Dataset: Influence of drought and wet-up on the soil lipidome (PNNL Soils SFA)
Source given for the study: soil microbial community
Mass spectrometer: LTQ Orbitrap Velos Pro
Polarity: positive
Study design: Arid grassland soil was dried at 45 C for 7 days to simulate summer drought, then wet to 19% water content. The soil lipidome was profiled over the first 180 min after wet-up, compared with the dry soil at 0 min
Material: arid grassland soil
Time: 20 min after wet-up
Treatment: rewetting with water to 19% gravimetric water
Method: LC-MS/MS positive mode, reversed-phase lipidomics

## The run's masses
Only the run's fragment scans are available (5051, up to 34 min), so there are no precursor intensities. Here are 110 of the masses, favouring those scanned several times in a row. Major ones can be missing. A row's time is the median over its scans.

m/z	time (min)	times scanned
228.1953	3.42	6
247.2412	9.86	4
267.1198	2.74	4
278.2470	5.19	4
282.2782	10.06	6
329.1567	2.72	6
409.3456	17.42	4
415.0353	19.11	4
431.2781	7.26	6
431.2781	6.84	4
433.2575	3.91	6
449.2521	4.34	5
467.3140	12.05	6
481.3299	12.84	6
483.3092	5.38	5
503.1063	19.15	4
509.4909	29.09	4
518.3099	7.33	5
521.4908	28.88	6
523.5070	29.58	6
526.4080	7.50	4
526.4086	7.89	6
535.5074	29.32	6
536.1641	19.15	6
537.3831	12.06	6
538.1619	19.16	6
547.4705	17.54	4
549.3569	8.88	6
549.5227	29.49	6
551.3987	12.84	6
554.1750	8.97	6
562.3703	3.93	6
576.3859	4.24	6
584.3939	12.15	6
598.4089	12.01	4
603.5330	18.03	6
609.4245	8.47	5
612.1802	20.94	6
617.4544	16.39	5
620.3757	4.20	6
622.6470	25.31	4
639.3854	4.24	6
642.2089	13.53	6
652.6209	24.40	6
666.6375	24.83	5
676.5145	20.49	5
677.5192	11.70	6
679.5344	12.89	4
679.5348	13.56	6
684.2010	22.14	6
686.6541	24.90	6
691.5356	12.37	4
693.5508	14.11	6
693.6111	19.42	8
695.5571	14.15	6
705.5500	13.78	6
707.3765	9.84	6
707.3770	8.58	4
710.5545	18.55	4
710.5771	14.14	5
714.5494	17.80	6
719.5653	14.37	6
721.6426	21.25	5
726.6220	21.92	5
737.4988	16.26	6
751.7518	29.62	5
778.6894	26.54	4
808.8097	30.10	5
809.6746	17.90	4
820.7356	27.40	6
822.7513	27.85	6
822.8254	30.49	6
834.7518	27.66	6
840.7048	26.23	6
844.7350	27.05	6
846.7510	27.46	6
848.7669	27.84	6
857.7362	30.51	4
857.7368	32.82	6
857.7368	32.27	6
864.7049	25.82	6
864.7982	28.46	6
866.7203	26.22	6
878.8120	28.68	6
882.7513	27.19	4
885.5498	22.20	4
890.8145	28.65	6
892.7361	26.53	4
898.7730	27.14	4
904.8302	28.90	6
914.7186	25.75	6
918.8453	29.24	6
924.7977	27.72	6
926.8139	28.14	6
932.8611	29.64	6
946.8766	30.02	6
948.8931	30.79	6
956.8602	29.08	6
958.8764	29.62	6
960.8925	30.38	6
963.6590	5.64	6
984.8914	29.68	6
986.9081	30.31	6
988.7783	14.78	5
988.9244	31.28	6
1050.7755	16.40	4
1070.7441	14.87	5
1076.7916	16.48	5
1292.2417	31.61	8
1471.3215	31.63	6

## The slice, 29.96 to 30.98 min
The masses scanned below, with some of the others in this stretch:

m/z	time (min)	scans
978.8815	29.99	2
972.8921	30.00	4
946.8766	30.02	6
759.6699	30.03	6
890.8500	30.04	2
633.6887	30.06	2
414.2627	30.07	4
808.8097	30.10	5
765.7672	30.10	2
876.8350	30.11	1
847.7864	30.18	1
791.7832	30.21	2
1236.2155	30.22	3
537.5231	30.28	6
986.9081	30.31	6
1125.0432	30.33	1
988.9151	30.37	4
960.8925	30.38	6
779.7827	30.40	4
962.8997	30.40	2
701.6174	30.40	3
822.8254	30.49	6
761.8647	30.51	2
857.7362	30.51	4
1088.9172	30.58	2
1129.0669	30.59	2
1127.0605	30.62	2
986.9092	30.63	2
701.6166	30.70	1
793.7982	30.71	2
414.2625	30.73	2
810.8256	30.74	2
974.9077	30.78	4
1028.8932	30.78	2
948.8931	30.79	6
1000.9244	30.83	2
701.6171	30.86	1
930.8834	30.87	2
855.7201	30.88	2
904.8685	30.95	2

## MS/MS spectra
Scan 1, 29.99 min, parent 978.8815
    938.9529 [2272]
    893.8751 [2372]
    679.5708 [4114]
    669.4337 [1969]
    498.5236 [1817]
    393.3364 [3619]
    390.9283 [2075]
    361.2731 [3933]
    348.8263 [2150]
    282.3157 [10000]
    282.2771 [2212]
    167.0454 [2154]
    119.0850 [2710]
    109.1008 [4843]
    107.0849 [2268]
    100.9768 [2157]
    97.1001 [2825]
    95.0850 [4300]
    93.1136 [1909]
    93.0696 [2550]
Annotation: By mass alone: 119.0850 C9H11+, 109.1008 C8H13+, 107.0849 C8H11+, 95.0850 C7H11+, 93.0696 C7H9+.

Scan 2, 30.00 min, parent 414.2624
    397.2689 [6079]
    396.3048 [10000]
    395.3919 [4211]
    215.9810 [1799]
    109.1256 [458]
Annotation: Composition C25H36NO4+; not identified further. A better scan would help confirm this. Some main peaks are unassigned, so the spectrum may be mixed.

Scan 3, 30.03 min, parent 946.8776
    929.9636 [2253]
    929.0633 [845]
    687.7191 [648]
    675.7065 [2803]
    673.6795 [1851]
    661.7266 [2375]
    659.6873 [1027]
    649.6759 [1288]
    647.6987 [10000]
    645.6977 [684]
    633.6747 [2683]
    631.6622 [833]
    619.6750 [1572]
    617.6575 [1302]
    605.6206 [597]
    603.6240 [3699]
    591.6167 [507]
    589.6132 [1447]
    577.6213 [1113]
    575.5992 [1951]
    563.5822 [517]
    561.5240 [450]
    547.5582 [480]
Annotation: Ion formula probably C60H116NO6+.

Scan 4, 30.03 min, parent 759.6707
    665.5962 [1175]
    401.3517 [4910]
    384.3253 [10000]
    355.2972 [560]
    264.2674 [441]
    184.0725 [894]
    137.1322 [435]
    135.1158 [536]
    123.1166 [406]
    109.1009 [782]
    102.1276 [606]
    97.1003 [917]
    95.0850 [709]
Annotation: By mass alone: 135.1158 C10H15+, 109.1009 C8H13+, 102.1276 C6H16N+, 97.1003 C7H13+, 95.0850 C7H11+. Candidate ion formulas, none certain: C44H92N2O5P+, score 0.08.

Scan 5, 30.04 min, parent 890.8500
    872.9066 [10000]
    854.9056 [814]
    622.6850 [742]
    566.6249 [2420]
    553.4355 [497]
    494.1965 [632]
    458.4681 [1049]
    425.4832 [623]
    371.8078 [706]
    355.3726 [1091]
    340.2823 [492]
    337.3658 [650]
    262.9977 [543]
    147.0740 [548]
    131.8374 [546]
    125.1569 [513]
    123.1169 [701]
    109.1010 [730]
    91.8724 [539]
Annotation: Ion formula probably C57H112NO5+.

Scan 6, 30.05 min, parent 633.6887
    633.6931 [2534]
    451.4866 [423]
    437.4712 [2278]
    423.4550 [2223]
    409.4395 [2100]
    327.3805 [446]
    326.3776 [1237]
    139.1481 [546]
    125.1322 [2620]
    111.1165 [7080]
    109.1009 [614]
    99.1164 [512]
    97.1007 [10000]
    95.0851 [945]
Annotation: C44H89O+; most likely C44H88O as [M+H]+. No structure assigned. Confidence 0.86.
Assigned peaks: 95.0851 = C7H11+ | 97.1007 = C7H13+ | 99.1164 = C7H15+ | 109.1009 = C8H13+ | 111.1165 = C8H15+ | 125.1322 = C9H17+ | 139.1481 = C10H19+ | 409.4395 = C28H57O+ | 423.4550 = C29H59O+ | 437.4712 = C30H61O+ | 451.4866 = C31H63O+ | 633.6931 = C44H89O+ (precursor)
Possible structures for C44H88O [M+H]+ (probability): 2-dotetracontyloxirane, CCCCCCCCCCCCCCCCCCCCCCCCCCCCCCCCCCCCCCCCCCC1CO1 (0.04) | tetratetracontan-22-one, CCCCCCCCCCCCCCCCCCCCCCC(=O)CCCCCCCCCCCCCCCCCCCCC (0.04) | not listed (0.92)

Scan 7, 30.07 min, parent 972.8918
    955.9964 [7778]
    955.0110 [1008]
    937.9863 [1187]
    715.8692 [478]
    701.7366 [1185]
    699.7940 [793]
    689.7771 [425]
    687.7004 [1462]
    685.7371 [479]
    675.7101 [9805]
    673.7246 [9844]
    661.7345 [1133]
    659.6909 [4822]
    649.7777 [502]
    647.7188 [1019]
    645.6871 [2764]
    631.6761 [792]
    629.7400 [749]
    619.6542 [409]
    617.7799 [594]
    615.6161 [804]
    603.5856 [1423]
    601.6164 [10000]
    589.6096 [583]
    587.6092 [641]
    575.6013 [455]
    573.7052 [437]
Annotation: Composition C62H118NO6+; not identified further.

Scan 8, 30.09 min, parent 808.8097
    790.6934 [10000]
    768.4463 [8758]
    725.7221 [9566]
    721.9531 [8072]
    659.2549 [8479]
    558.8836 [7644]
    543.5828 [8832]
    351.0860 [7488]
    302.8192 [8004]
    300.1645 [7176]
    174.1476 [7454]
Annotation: Ion formula probably C52H106NO4+. A better scan would help confirm this.

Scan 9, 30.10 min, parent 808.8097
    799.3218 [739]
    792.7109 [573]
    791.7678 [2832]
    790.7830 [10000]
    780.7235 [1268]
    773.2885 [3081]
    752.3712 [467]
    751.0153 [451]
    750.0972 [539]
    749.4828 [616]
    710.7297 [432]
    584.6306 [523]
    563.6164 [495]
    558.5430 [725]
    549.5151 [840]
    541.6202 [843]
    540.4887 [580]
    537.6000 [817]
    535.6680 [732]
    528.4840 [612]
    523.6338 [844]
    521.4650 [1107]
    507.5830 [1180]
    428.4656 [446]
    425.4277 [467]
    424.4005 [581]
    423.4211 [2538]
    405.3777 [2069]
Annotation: Ion formula probably C52H106NO4+. A better scan would help confirm this.

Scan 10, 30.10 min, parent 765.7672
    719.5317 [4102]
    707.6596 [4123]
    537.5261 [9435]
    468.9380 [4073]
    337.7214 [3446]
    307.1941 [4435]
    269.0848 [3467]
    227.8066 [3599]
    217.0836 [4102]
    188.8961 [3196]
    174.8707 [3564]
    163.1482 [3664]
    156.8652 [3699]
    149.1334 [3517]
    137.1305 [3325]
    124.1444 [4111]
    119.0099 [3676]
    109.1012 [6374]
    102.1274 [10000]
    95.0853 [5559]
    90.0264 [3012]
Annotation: Ion formula probably C50H101O4+. A better scan would help confirm this.

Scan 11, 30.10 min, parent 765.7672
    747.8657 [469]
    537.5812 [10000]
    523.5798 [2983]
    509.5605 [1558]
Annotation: Ion formula probably C50H101O4+. A better scan would help confirm this.

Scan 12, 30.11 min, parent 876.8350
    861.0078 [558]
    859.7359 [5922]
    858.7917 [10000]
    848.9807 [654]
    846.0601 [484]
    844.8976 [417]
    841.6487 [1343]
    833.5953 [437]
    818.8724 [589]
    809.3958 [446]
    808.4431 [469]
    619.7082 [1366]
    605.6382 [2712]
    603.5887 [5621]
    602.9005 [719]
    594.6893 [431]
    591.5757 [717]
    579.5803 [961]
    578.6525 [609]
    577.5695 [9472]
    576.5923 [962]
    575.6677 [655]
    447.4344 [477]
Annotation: Ion formula probably C56H110NO5+. A better scan would help confirm this.

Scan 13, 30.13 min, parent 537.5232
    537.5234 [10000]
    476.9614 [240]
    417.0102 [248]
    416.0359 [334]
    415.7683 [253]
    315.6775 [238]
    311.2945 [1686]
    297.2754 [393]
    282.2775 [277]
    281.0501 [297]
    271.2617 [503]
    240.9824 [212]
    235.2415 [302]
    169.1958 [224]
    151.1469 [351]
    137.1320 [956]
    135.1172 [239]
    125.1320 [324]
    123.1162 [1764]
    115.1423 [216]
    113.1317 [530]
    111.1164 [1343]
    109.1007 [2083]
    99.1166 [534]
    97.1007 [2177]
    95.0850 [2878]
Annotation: Candidate ion formulas, none certain: C35H69O3+, score 0.67. Top candidate: [M+H]+ of C35H68O3. Under C35H69O3+: assigned ions: 311.2945 C20H39O2+, 271.2617 C17H35O2+, 235.2415 C17H31+, 151.1469 C11H19+, 137.1320 C10H17+, 135.1172 C10H15+, 125.1320 C9H17+, 123.1162 C9H15+, 113.1317 C8H17+, 111.1164 C8H15+, 109.1007 C8H13+, 99.1166 C7H15+, 97.1007 C7H13+, 95.0850 C7H11+.

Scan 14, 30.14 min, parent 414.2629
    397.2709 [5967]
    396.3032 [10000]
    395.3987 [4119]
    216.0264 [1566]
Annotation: Composition C25H36NO4+; not identified further. A better scan would help confirm this. Some main peaks are unassigned, so the spectrum may be mixed.

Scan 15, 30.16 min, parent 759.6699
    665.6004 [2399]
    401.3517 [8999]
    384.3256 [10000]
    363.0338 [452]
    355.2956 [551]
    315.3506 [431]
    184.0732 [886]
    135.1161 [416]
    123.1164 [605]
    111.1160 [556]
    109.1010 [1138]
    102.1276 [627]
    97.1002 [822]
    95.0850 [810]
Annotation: By mass alone: 123.1164 C9H15+, 111.1160 C8H15+, 109.1010 C8H13+, 102.1276 C6H16N+, 97.1002 C7H13+, 95.0850 C7H11+.

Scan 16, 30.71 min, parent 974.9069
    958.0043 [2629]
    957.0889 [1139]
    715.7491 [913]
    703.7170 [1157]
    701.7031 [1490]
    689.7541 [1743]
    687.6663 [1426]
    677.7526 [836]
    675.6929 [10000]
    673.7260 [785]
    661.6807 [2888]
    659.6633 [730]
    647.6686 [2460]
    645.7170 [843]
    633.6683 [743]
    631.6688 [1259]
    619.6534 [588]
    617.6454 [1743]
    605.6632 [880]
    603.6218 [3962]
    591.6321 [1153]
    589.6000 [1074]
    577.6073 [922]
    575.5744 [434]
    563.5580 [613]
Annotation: Ion formula probably C62H120NO6+.

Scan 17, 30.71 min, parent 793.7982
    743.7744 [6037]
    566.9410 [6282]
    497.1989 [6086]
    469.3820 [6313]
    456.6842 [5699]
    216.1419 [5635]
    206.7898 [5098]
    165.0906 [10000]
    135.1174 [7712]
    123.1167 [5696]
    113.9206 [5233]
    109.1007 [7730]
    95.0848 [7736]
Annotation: Ion formula probably C52H105O4+. A better scan would help confirm this.

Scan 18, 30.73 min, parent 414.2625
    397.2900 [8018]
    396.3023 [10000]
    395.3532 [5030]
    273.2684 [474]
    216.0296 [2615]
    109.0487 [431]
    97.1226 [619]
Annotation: Composition C25H36NO4+; not identified further. A better scan would help confirm this. Some main peaks are unassigned, so the spectrum may be mixed.

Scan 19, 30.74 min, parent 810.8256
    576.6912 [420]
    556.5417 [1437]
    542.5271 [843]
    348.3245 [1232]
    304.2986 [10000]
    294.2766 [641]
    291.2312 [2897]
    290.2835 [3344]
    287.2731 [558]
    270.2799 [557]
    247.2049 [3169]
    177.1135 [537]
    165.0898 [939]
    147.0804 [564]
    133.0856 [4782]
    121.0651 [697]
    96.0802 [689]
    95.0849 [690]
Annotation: Ion formula probably C52H108NO4+. This ion alone may not settle the call. Confidence 0.73.
Assigned peaks: 95.0849 = C7H11+ | 121.0651 = C8H9O+ | 247.2049 = C17H27O+ | 287.2731 = C21H35+ | 290.2835 = C20H36N+ | 304.2986 = C21H38N+ | 348.3245 = C23H42NO+

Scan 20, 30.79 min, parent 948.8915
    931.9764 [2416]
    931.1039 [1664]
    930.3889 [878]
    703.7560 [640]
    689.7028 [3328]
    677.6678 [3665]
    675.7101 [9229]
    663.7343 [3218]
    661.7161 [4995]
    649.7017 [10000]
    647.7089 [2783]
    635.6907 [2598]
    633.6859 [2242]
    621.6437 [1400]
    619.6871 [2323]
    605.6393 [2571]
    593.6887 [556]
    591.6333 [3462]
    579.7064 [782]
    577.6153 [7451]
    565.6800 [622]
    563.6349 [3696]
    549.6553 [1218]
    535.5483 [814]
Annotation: Ion formula probably C60H118NO6+.

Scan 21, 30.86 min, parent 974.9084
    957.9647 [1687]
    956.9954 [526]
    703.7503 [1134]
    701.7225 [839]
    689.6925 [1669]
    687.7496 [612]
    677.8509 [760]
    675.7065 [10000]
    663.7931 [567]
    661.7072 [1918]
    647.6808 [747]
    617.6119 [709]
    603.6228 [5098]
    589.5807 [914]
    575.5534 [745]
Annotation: Ion formula probably C62H120NO6+.

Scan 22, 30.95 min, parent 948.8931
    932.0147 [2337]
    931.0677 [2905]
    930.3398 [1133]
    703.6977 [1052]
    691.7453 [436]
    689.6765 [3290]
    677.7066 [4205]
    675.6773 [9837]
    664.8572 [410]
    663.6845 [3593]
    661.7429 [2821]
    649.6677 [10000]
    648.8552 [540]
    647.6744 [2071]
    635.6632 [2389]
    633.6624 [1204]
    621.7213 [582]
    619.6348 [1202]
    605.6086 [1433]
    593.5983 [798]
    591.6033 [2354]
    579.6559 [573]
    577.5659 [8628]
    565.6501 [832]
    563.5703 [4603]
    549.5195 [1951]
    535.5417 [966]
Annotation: Ion formula probably C60H118NO6+.

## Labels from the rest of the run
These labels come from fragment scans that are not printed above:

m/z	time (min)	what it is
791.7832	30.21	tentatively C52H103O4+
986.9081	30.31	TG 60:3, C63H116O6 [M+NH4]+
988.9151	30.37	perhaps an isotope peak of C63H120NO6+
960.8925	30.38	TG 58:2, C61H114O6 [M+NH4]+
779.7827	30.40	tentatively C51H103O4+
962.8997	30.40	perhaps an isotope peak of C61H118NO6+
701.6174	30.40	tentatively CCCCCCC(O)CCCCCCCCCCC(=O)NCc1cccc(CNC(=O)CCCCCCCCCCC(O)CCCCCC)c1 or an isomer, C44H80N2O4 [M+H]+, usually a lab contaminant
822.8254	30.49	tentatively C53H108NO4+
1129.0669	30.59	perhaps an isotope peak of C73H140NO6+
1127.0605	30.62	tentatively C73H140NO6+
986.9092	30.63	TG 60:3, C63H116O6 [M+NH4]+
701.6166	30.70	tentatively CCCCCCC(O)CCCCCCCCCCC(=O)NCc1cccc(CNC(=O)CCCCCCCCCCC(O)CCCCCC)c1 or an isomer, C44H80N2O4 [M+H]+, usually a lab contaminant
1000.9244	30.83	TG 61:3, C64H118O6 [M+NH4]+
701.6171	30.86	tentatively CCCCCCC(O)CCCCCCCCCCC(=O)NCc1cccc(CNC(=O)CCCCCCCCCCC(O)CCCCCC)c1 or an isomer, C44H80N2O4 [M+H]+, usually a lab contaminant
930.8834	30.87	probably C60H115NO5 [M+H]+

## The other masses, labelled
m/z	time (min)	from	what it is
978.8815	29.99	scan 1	unlabelled
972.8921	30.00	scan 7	probably C62H118NO6+
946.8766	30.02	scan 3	tentatively C60H116NO6+
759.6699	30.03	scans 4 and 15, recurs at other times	unlabelled (perhaps background, or a peak's tail)
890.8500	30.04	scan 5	tentatively C57H112NO5+
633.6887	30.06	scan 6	probably C44H88O [M+H]+
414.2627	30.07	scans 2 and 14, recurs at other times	probably C25H36NO4+ (the spectrum may be mixed) (perhaps background, or a peak's tail)
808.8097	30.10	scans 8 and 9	tentatively C52H106NO4+
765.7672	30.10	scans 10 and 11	tentatively C50H101O4+
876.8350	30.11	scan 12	tentatively C56H110NO5+
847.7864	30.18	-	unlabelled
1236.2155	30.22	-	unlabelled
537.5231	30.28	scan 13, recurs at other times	unlabelled (perhaps background, or a peak's tail)
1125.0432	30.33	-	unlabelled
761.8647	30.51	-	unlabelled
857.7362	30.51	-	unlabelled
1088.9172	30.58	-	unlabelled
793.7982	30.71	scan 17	tentatively C52H105O4+
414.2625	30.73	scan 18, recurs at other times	probably C25H36NO4+ (the spectrum may be mixed) (perhaps background, or a peak's tail)
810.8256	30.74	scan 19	tentatively C52H108NO4+
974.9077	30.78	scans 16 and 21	tentatively C62H120NO6+
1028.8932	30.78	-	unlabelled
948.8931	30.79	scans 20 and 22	tentatively C60H118NO6+
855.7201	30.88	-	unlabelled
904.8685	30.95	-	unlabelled